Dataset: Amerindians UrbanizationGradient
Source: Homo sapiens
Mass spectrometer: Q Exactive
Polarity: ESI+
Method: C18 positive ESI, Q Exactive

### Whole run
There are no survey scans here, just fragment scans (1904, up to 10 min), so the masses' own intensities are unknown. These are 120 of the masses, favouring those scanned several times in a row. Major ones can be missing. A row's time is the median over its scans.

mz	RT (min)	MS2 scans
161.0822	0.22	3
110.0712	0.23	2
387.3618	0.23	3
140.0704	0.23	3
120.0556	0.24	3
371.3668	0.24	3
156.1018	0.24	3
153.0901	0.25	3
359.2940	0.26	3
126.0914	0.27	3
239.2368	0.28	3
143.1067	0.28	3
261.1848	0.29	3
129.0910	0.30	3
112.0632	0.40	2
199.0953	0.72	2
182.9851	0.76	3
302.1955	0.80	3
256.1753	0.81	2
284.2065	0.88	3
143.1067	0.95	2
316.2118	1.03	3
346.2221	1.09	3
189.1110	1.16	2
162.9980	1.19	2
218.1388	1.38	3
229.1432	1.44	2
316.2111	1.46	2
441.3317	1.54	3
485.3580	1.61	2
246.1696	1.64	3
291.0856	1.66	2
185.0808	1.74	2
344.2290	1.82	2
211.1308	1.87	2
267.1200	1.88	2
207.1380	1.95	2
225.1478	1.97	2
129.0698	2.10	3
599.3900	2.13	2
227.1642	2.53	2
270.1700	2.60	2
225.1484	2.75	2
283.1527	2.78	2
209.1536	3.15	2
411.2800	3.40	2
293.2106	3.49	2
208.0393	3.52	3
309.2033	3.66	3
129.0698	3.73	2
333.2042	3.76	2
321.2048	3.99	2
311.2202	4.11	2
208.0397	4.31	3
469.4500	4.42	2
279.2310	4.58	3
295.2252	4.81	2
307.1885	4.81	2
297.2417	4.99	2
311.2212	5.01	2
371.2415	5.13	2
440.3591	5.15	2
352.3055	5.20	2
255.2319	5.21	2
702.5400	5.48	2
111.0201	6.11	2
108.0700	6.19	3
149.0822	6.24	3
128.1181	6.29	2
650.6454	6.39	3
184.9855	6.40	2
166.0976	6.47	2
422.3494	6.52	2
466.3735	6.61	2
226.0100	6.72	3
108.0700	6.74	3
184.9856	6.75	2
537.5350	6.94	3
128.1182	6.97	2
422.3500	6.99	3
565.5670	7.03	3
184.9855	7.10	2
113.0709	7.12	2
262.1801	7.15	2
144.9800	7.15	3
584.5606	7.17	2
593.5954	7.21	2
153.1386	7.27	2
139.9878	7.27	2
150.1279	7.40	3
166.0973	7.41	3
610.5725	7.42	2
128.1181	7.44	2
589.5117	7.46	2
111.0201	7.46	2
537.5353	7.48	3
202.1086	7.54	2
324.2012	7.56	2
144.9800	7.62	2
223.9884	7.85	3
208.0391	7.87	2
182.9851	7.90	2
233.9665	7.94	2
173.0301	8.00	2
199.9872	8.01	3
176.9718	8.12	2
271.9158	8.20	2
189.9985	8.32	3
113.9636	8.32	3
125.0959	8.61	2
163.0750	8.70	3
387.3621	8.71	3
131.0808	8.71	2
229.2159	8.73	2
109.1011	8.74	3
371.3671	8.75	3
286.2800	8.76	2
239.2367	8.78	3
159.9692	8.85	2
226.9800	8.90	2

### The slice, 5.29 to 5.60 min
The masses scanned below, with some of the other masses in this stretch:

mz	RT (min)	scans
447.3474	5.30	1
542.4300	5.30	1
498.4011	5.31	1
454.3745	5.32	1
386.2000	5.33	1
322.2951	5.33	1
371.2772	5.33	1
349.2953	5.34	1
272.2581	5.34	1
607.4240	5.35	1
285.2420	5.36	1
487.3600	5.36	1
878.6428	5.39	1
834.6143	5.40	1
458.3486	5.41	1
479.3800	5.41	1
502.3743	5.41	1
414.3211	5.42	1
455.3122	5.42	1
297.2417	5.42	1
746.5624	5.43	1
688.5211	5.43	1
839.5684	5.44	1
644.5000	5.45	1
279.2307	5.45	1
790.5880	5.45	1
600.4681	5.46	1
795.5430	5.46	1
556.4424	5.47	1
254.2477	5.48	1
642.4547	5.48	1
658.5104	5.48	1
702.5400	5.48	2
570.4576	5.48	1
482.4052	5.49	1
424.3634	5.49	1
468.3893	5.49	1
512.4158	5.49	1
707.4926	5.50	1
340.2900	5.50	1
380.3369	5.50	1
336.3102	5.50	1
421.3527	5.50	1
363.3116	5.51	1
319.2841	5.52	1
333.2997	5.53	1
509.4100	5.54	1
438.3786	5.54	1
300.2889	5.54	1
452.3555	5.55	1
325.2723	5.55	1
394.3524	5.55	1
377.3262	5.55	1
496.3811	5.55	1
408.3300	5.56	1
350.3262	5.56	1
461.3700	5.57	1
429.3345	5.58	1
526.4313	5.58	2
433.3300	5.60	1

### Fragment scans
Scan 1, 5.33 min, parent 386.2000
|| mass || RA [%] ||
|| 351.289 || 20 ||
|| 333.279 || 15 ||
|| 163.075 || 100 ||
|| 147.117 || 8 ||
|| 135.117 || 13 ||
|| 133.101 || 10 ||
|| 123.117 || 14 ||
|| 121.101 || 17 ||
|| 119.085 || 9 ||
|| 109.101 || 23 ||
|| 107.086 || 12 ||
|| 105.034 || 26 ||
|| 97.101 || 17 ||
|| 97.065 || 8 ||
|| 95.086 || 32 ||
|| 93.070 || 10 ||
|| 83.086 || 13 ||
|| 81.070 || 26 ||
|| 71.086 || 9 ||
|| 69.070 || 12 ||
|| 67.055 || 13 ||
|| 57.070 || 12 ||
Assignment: Fragments with one fitting formula: 123.117 C9H15+, 109.101 C8H13+, 97.101 C7H13+, 95.086 C7H11+, 81.070 C6H9+. Formula candidates: C19H32NO5S+, score 0.27. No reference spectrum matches.

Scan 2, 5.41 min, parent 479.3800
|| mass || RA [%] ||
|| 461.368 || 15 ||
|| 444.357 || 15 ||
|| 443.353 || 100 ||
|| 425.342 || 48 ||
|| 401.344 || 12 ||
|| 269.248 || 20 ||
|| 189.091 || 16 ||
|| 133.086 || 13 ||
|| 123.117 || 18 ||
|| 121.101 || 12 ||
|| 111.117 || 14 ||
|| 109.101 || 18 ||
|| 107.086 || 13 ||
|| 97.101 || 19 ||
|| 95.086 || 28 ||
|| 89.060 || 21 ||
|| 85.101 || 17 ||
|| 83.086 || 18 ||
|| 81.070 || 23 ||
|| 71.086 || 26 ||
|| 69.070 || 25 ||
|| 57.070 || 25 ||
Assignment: Precursor loses H2O to 461.368. Fragments with one fitting formula: 95.086 C7H11+, 81.070 C6H9+, 71.086 C5H11+, 69.070 C5H9+, 57.070 C4H9+. No formula scored well. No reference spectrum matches.

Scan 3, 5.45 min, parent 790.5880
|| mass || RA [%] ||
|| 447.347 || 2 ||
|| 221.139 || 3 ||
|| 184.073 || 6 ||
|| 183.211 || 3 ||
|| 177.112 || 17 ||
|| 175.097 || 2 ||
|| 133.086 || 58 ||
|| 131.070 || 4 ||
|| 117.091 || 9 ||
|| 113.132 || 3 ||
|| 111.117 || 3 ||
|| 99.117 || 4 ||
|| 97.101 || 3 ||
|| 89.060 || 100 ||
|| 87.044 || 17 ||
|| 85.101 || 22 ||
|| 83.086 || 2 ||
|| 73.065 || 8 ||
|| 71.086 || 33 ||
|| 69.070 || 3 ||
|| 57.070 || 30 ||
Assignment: Peaks explained: 177.112 C8H17O4+, 133.086 C6H13O3+, 89.060 C4H9O2+, 85.101 C6H13+, 71.086 C5H11+, 57.070 C4H9+. Ion C39H84NO14+, likely [M+NH4]+ of C39H80O14; structure open. Class: Organooxygen compounds.
Ranked candidates for C39H80O14 [M+NH4]+: CCCCCCCCCCCCCOCCOCCOCCOCCOCCOCCOCCOCCOCCOCCOCCOCCOCCO (26%); CC(C)CCCCCCCCCCOCCOCCOCCOCCOCCOCCOCCOCCOCCOCCOCCOCCOCCO (5%); something else (69%)

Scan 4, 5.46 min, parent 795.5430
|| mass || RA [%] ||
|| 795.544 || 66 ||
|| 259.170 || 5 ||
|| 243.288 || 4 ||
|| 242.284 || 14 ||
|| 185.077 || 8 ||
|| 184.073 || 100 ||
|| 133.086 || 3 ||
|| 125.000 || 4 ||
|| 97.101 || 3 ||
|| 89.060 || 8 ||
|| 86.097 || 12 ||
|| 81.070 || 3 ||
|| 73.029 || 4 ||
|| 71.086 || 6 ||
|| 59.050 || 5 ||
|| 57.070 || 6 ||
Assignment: Comes out with scan 3, and together they fit one molecule, C39H80O14, as [M+NH4]+ there and [M+Na]+ here. From this scan alone: Fragments with one fitting formula: 89.060 C4H9O2+, 86.097 C5H12N+, 71.086 C5H11+, 59.050 C3H7O+, 57.070 C4H9+. No formula scored well. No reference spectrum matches.

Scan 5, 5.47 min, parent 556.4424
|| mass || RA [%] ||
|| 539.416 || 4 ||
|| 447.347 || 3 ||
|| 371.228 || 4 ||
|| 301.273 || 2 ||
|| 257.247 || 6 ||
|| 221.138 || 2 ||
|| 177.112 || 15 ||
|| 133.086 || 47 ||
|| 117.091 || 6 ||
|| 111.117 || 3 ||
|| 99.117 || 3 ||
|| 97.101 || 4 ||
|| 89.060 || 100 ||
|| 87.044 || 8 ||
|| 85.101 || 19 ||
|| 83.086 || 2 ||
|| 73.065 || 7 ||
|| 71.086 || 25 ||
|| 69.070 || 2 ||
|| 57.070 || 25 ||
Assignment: Assigned ions: 133.086 C6H13O3+, 89.060 C4H9O2+, 71.086 C5H11+, 57.070 C4H9+. Likely Octaethylene glycol monododecyl ether, CCCCCCCCCCCCOCCOCCOCCOCCOCCOCCOCCOCCO or a close isomer (C28H58O9, [M+NH4]+).

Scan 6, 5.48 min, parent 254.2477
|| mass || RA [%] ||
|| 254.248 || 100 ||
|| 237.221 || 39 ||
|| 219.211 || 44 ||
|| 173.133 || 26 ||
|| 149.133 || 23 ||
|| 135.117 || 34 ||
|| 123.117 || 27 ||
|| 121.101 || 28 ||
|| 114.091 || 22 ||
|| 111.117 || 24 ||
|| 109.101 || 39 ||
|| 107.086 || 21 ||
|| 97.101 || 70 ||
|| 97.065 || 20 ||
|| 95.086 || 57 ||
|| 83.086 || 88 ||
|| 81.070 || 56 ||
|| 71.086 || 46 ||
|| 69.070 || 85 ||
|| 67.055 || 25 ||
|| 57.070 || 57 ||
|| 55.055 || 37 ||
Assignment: Precursor loses NH3 to 237.221, H2O + NH3 to 219.211. Fragments: 97.101 C7H13+, 83.086 C6H11+, 69.070 C5H9+, 57.070 C4H9+. Ion C16H32NO+, likely [M+H]+ of C16H31NO; structure open. Class: Fatty Acyls.

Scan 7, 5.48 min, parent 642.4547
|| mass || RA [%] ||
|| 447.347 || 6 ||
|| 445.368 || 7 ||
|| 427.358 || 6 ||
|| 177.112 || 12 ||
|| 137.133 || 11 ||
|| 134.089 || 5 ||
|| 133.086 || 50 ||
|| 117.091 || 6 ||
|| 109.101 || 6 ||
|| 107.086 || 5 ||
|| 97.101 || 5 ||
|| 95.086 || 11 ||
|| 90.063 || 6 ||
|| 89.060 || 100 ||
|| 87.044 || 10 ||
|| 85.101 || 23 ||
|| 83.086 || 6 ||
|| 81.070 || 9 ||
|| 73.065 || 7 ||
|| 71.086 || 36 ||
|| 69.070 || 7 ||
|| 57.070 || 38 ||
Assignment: Fragments with one fitting formula: 95.086 C7H11+, 89.060 C4H9O2+, 85.101 C6H13+, 71.086 C5H11+, 57.070 C4H9+. Formula candidates: C35H64NO9+, score 0.15. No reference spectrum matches.

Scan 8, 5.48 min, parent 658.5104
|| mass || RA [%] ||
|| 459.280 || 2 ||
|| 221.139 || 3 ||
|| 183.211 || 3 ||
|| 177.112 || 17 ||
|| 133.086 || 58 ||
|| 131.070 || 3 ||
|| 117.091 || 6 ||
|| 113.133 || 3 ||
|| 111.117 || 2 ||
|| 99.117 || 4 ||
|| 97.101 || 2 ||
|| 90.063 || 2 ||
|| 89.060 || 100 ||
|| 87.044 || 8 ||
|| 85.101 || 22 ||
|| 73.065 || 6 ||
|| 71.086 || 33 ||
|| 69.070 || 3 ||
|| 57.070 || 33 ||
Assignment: Fragments: 133.086 C6H13O3+, 89.060 C4H9O2+, 71.086 C5H11+, 57.070 C4H9+. Tentatively C13-Alcohol-10-ethoxylate, CCCCCCCCCCCCCOCCOCCOCCOCCOCCOCCOCCOCCOCCOCCO or a related isomer (C33H68O11, [M+NH4]+). Class: Organooxygen compounds.
Ranked candidates for C33H68O11 [M+NH4]+: C13-Alcohol-10-ethoxylate, CCCCCCCCCCCCCOCCOCCOCCOCCOCCOCCOCCOCCOCCOCCO (38%); CC(C)CCCCCCCCCCOCCOCCOCCOCCOCCOCCOCCOCCOCCOCCO (4%); something else (58%)

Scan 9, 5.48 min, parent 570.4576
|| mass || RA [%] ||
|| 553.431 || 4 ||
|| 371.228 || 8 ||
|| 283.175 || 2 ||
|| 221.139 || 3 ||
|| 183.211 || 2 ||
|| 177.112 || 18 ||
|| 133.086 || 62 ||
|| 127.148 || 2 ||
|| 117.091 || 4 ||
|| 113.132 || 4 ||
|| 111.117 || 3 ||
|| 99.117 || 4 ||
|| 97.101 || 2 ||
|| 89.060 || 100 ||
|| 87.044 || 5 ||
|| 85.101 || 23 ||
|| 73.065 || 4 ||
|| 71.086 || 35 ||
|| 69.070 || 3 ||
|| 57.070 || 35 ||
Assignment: Peaks explained: 177.112 C8H17O4+, 133.086 C6H13O3+, 89.060 C4H9O2+, 85.101 C6H13+, 71.086 C5H11+, 57.070 C4H9+. Tentatively CCCCCCCCCCCCCOCCOCCOCCOCCOCCOCCOCCOCCO or a related isomer (C29H60O9, [M+NH4]+). Class: Organooxygen compounds.
Ranked candidates for C29H60O9 [M+NH4]+: CCCCCCCCCCCCCOCCOCCOCCOCCOCCOCCOCCOCCO (40%); CC(C)CCCCCCCCCCOCCOCCOCCOCCOCCOCCOCCOCCO (5%); CCCCCCCCCCCC(C)OCCOCCOCCOCCOCCOCCOCCOCCO (4%); something else (51%)

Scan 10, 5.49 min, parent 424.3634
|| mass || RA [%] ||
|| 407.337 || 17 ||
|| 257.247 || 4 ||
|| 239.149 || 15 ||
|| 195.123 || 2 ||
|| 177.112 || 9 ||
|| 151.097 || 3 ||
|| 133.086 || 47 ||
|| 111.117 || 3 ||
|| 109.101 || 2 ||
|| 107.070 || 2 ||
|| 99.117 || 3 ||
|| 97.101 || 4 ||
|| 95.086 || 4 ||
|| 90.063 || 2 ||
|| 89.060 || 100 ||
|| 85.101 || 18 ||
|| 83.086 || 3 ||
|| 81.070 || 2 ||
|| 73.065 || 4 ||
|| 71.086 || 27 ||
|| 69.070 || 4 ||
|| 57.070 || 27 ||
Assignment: Precursor loses NH3 to 407.337. Fragments: 85.101 C6H13+, 71.086 C5H11+, 57.070 C4H9+. Tentatively Laureth-5, CCCCCCCCCCCCOCCOCCOCCOCCOCCO or a related isomer (C22H46O6, [M+NH4]+). Class: Organooxygen compounds.

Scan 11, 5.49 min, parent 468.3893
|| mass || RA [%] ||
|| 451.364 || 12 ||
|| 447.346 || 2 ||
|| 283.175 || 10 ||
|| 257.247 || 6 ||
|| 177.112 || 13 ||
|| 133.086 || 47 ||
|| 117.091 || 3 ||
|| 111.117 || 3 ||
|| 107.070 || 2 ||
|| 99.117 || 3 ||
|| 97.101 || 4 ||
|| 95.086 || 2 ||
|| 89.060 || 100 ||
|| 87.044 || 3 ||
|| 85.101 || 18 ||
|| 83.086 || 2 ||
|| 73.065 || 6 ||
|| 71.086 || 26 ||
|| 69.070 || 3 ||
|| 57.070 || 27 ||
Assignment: Precursor loses NH3 to 451.364. Fragments: 451.364 C24H51O7+, 283.175 C12H27O7+, 257.247 C16H33O2+, 85.101 C6H13+, 71.086 C5H11+, 57.070 C4H9+. Tentatively Hexaethylene glycol monododecyl ether, CCCCCCCCCCCCOCCOCCOCCOCCOCCOCCO or a related isomer (C24H50O7, [M+NH4]+). Class: Organooxygen compounds.

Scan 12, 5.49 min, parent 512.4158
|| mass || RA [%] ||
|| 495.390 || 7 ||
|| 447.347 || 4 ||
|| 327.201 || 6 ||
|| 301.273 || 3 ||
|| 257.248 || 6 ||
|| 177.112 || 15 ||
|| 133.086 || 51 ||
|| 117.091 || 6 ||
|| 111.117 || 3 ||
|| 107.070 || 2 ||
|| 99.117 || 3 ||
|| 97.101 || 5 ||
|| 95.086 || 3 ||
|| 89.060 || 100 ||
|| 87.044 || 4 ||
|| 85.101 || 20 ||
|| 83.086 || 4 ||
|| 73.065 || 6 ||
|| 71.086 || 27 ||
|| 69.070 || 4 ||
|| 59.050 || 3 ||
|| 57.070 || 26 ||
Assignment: Fragments: 133.086 C6H13O3+, 89.060 C4H9O2+, 71.086 C5H11+. Tentatively Dodecylheptaglycol, CCCCCCCCCCCCOCCOCCOCCOCCOCCOCCOCCO or a related isomer (C26H54O8, [M+NH4]+). Class: Organooxygen compounds.

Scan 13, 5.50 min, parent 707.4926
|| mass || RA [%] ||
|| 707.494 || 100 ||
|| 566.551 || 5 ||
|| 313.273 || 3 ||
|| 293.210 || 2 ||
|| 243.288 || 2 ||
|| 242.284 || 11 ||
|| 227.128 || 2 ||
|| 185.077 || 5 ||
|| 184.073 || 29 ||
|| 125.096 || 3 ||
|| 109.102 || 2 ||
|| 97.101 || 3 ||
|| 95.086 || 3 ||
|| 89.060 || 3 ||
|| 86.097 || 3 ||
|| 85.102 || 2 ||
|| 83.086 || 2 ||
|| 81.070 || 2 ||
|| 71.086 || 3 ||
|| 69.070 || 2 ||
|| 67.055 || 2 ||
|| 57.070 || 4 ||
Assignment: Fragments with one fitting formula: 95.086 C7H11+, 89.060 C4H9O2+, 86.097 C5H12N+, 71.086 C5H11+, 57.070 C4H9+. No formula scored well. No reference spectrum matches.

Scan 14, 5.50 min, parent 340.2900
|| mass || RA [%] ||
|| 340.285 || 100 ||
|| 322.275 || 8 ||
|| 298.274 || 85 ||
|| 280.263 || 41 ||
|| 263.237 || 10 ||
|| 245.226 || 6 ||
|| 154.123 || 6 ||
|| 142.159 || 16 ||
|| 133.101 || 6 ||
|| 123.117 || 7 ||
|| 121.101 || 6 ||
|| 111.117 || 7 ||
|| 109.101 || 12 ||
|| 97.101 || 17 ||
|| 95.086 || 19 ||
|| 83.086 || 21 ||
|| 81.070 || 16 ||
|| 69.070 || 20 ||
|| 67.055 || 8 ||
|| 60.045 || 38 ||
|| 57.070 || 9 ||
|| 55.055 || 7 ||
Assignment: Fragments with one fitting formula: 97.101 C7H13+, 95.086 C7H11+, 83.086 C6H11+, 69.070 C5H9+, 60.045 C2H6NO+. No formula scored well. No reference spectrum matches.

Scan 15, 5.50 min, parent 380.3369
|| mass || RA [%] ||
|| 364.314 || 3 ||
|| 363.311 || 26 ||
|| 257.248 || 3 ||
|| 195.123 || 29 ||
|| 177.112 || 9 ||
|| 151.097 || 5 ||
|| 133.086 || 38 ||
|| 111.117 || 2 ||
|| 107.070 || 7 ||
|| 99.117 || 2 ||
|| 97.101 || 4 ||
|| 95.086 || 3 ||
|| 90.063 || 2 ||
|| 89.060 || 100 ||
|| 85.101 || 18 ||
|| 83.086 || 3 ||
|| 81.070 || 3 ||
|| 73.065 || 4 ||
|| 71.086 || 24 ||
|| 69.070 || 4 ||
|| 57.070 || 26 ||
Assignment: Precursor loses NH3 to 363.311. Fragment formulas: 363.311 C20H43O5+, 195.123 C8H19O5+, 57.070 C4H9+. Likely 3,6,9,12-Tetraoxatetracosan-1-ol, CCCCCCCCCCCCOCCOCCOCCOCCO or a close isomer (C20H42O5, [M+NH4]+).

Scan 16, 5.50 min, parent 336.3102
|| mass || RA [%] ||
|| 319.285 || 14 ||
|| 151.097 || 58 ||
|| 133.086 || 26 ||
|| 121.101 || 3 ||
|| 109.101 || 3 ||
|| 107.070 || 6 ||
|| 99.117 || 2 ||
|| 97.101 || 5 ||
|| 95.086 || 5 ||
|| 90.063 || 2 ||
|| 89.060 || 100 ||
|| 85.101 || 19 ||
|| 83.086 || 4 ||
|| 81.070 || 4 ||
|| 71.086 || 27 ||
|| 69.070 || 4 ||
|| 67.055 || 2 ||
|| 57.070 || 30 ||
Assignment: Precursor loses NH3 to 319.285. Assigned product ions: 151.097 C6H15O4+, 71.086 C5H11+, 57.070 C4H9+. Likely Triethylene Glycol Monododecyl Ether, CCCCCCCCCCCCOCCOCCOCCO or a close isomer (C18H38O4, [M+NH4]+). Class: Organooxygen compounds.

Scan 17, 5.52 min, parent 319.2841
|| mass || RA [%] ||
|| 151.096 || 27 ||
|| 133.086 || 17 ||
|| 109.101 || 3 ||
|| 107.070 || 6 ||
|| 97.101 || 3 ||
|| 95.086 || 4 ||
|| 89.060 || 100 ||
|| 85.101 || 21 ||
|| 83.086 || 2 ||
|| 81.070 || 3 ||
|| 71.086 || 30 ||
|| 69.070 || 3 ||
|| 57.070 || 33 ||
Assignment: Comes out with scan 16, and together they fit one molecule, C18H38O4, as [M+NH4]+ there and [M+H]+ here. Peaks explained: 151.096 C6H15O4+, 85.101 C6H13+, 71.086 C5H11+, 57.070 C4H9+. [M+H]+, C18H38O4, CCCCCCCCCCCCOCCOCCOCCO, Triethylene Glycol Monododecyl Ether [level 2] Chain, branch and double-bond positions are not determined.

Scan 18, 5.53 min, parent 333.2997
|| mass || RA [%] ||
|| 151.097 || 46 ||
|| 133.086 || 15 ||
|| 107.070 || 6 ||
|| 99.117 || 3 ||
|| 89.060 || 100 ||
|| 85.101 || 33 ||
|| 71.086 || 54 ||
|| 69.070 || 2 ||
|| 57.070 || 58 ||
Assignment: Assigned ions: 151.097 C6H15O4+, 85.101 C6H13+, 71.086 C5H11+, 57.070 C4H9+. Tentatively 2-[2-(2-tridecoxyethoxy)ethoxy]ethanol, CCCCCCCCCCCCCOCCOCCOCCO or a related isomer (C19H40O4, [M+H]+). Class: Organooxygen compounds.

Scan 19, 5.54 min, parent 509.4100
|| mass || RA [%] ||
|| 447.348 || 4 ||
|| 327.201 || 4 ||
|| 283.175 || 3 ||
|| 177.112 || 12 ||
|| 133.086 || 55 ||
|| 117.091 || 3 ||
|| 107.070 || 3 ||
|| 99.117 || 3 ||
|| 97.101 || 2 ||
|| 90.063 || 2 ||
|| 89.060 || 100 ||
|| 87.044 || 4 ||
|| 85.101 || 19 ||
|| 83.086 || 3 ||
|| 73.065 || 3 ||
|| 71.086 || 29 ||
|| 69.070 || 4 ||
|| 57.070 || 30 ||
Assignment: Fragments with one fitting formula: 89.060 C4H9O2+, 85.101 C6H13+, 71.086 C5H11+, 57.070 C4H9+. No formula scored well. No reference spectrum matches.

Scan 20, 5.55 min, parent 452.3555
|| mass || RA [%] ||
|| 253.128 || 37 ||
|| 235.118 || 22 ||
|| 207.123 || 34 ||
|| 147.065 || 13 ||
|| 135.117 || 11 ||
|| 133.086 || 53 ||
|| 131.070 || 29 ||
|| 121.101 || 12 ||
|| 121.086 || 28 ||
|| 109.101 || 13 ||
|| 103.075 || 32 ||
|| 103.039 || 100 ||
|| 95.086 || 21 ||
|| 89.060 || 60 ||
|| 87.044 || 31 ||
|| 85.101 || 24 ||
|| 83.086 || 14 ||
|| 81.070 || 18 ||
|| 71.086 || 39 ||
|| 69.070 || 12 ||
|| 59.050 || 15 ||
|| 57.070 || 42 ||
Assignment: Assigned product ions: 253.128 C10H21O7+, 133.086 C6H13O3+, 103.039 C4H7O3+, 89.060 C4H9O2+, 71.086 C5H11+, 57.070 C4H9+. Tentative composition C23H50NO7+.
Ranked candidates for C23H46O7 [M+NH4]+: CCCCCCCCCCCCCOC(=O)COCCOCCOCCOCCO (10%); CCCCCCCCCCCCCOCCOCCOCCOCCOCC(=O)O (6%); C=CCCCCCCCCCOCCOCCOCCOCCOCCOCCO (4%); something else (80%)

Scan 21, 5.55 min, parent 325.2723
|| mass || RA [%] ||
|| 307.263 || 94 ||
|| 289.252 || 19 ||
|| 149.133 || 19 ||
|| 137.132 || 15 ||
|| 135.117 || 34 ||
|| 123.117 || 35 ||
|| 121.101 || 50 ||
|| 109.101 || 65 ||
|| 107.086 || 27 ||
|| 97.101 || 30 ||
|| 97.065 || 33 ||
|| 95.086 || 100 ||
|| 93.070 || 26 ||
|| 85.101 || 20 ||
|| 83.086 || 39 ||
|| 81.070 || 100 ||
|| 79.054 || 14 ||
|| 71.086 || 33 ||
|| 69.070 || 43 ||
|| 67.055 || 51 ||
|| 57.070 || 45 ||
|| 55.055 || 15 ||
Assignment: Peaks explained: 307.263 C20H35O2+, 95.086 C7H11+, 81.070 C6H9+. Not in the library, but it fragments like FA 16:1 offset by +70.0419 = +C4H6O. 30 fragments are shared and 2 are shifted. Ion C20H37O3+, neutral C20H36O3. The link is tentative.

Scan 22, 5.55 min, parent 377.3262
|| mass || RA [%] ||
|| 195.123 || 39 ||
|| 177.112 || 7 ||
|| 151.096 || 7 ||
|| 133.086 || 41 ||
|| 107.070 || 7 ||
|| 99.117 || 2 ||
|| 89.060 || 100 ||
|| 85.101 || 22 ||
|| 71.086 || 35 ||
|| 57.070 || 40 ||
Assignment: Fragments: 195.123 C8H19O5+, 151.096 C6H15O4+, 107.070 C4H11O3+, 85.101 C6H13+, 71.086 C5H11+, 57.070 C4H9+. Ion C21H45O5+, likely [M+H]+ of C21H44O5; structure open.
Ranked candidates for C21H44O5 [M+H]+: 2-[2-[2-(2-tridecoxyethoxy)ethoxy]ethoxy]ethanol, CCCCCCCCCCCCCOCCOCCOCCOCCO (44%); something else (56%)

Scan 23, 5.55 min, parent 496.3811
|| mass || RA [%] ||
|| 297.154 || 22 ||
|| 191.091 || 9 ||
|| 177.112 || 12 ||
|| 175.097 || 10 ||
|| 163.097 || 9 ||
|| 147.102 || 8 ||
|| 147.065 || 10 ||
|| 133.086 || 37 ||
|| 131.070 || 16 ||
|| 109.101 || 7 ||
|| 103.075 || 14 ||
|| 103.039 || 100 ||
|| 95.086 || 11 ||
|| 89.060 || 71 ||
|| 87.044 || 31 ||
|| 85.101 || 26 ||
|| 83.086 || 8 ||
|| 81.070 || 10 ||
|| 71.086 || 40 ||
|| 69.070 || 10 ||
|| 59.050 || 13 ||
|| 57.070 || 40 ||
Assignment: Tentatively CCCCCCCCCCCCCOCCOCCOCCOCCOCCOCC(=O)O or a related isomer (C25H50O8, [M+NH4]+). Class: Carboxylic acids and derivatives.

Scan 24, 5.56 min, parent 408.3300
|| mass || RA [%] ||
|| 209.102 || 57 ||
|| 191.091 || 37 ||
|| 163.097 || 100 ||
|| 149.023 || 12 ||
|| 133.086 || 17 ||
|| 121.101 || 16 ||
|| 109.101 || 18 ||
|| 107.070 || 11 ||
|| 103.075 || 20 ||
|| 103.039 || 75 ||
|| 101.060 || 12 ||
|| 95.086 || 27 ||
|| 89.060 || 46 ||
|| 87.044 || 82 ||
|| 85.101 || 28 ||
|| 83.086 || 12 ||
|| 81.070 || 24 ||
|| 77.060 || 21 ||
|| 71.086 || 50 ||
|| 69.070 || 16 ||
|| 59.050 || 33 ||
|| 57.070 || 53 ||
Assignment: Ion C21H46NO6+, likely [M+NH4]+ of C21H42O6; structure open.
Ranked candidates for C21H42O6 [M+NH4]+: tridecyl 2-[2-[2-(2-hydroxyethoxy)ethoxy]ethoxy]acetate, CCCCCCCCCCCCCOC(=O)COCCOCCOCCO (10%); 2-[2-[2-(2-tridecoxyethoxy)ethoxy]ethoxy]acetic acid, CCCCCCCCCCCCCOCCOCCOCCOCC(=O)O (10%); something else (80%)

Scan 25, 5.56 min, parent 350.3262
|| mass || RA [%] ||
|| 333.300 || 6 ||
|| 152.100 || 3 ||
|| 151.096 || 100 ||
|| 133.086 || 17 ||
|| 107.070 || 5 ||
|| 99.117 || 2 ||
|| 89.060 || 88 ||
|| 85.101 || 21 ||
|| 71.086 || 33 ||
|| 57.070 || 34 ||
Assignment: Appears at about the same time as scan 18, and the two masses fit one molecule, C19H40O4, as [M+H]+ there and [M+NH4]+ here. Fragment formulas: 151.096 C6H15O4+, 71.086 C5H11+, 57.070 C4H9+. Tentatively 2-[2-(2-tridecoxyethoxy)ethoxy]ethanol, CCCCCCCCCCCCCOCCOCCOCCO or a related isomer (C19H40O4, [M+NH4]+). Class: Organooxygen compounds.

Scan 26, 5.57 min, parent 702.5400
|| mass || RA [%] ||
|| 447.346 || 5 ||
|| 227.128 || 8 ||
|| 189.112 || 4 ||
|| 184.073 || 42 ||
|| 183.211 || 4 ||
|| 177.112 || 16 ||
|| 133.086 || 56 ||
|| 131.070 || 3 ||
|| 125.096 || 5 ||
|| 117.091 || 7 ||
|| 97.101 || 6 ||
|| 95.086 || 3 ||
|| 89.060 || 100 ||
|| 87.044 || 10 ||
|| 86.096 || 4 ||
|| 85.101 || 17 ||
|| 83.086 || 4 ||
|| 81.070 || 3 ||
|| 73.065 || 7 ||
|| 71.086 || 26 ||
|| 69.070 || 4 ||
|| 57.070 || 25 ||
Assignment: Fragments with one fitting formula: 89.060 C4H9O2+, 87.044 C4H7O2+, 85.101 C6H13+, 71.086 C5H11+, 57.070 C4H9+. No formula scored well. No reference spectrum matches.

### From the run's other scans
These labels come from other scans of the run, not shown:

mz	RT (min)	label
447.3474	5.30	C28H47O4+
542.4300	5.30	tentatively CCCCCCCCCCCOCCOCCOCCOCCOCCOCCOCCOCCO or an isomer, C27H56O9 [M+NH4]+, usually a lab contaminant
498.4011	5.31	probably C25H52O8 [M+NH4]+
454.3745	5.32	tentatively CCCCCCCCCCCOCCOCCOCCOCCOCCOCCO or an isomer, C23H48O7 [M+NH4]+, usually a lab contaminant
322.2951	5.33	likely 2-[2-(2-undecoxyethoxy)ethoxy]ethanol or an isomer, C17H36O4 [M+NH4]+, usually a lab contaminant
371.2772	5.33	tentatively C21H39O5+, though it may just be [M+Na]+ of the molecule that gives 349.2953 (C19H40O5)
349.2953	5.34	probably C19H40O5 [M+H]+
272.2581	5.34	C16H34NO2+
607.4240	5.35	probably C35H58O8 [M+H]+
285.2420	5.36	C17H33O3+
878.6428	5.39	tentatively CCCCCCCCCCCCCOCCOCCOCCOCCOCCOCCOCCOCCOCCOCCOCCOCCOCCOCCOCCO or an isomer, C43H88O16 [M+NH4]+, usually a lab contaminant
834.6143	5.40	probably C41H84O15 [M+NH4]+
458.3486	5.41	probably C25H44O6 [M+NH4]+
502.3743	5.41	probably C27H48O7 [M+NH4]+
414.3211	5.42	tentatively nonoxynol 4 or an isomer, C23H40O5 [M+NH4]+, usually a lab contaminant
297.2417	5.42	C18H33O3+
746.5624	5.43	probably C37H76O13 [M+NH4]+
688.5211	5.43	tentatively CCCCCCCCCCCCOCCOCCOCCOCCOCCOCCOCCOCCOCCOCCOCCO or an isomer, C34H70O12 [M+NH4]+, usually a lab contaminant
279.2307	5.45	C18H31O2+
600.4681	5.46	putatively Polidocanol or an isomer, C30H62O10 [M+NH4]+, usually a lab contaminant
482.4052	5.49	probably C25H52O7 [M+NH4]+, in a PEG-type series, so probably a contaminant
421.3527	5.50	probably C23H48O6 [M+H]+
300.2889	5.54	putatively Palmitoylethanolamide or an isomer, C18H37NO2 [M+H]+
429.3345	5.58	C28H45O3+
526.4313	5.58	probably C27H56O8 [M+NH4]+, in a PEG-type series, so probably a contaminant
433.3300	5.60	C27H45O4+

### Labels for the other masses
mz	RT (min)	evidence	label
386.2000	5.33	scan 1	not assigned
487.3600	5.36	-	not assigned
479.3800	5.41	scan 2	not assigned
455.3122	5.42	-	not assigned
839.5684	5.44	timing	probably [M+Na]+ of the molecule that gives 834.6143 (C41H84O15)
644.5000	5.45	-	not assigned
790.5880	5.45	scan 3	probably C39H80O14 [M+NH4]+
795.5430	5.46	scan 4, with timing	probably [M+Na]+ of the molecule that gives 790.5880 (C39H80O14)
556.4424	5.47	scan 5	likely Octaethylene glycol monododecyl ether or an isomer, C28H58O9 [M+NH4]+, usually a lab contaminant
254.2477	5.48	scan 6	probably C16H31NO [M+H]+
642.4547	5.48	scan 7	not assigned
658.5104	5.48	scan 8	tentatively C13-Alcohol-10-ethoxylate or an isomer, C33H68O11 [M+NH4]+, usually a lab contaminant
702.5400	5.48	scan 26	not assigned
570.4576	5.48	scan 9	tentatively CCCCCCCCCCCCCOCCOCCOCCOCCOCCOCCOCCOCCO or an isomer, C29H60O9 [M+NH4]+, usually a lab contaminant
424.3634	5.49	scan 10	tentatively Laureth-5 or an isomer, C22H46O6 [M+NH4]+, usually a lab contaminant
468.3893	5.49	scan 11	tentatively Hexaethylene glycol monododecyl ether or an isomer, C24H50O7 [M+NH4]+, usually a lab contaminant
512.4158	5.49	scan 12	tentatively Dodecylheptaglycol or an isomer, C26H54O8 [M+NH4]+, usually a lab contaminant
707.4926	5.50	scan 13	not assigned
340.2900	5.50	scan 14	not assigned
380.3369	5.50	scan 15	likely 3,6,9,12-Tetraoxatetracosan-1-ol or an isomer, C20H42O5 [M+NH4]+, usually a lab contaminant
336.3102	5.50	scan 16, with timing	probably [M+NH4]+ of the molecule that gives 319.2841 (putatively Triethylene Glycol Monododecyl Ether or an isomer), usually a lab contaminant
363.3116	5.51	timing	probably [M+H]+ of the molecule that gives 380.3369 (likely 3,6,9,12-Tetraoxatetracosan-1-ol or an isomer), usually a lab contaminant
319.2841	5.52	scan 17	putatively Triethylene Glycol Monododecyl Ether or an isomer, C18H38O4 [M+H]+, usually a lab contaminant
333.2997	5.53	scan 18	tentatively 2-[2-(2-tridecoxyethoxy)ethoxy]ethanol or an isomer, C19H40O4 [M+H]+, usually a lab contaminant
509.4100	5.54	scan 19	not assigned
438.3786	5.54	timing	probably [M+NH4]+ of the molecule that gives 421.3527 (C23H48O6)
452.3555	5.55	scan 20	tentatively C23H50NO7+
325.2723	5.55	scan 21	C20H37O3+
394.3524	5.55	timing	probably [M+NH4]+ of the molecule that gives 377.3262 (C21H44O5)
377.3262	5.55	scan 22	probably C21H44O5 [M+H]+
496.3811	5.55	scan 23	tentatively CCCCCCCCCCCCCOCCOCCOCCOCCOCCOCC(=O)O or an isomer, C25H50O8 [M+NH4]+, usually a lab contaminant
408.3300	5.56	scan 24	probably C21H42O6 [M+NH4]+
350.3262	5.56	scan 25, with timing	probably [M+NH4]+ of the molecule that gives 333.2997 (tentatively 2-[2-(2-tridecoxyethoxy)ethoxy]ethanol or an isomer), usually a lab contaminant
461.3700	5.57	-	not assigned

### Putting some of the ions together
- At 5.40 min, 2 masses probably come from one molecule, C41H84O15: 834.6143 [M+NH4]+ and 839.5684 [M+Na]+.
- At 5.45 min, 2 masses probably come from one molecule, C39H80O14: 790.5880 [M+NH4]+ and 795.5430 [M+Na]+.
- At 5.50 min, 2 masses probably come from one molecule, likely 3,6,9,12-Tetraoxatetracosan-1-ol or an isomer (C20H42O5), usually a lab contaminant: 380.3369 [M+NH4]+ and 363.3116 [M+H]+.
- At 5.50 min, 2 masses probably come from one molecule, C23H48O6: 421.3527 [M+H]+ and 438.3786 [M+NH4]+.
- At 5.52 min, 2 masses probably come from one molecule, putatively Triethylene Glycol Monododecyl Ether or an isomer (C18H38O4), usually a lab contaminant: 319.2841 [M+H]+ and 336.3102 [M+NH4]+.
- At 5.53 min, 2 masses probably come from one molecule, tentatively 2-[2-(2-tridecoxyethoxy)ethoxy]ethanol or an isomer (C19H40O4), usually a lab contaminant: 333.2997 [M+H]+ and 350.3262 [M+NH4]+.
- At 5.55 min, 2 masses probably come from one molecule, C21H44O5: 377.3262 [M+H]+ and 394.3524 [M+NH4]+.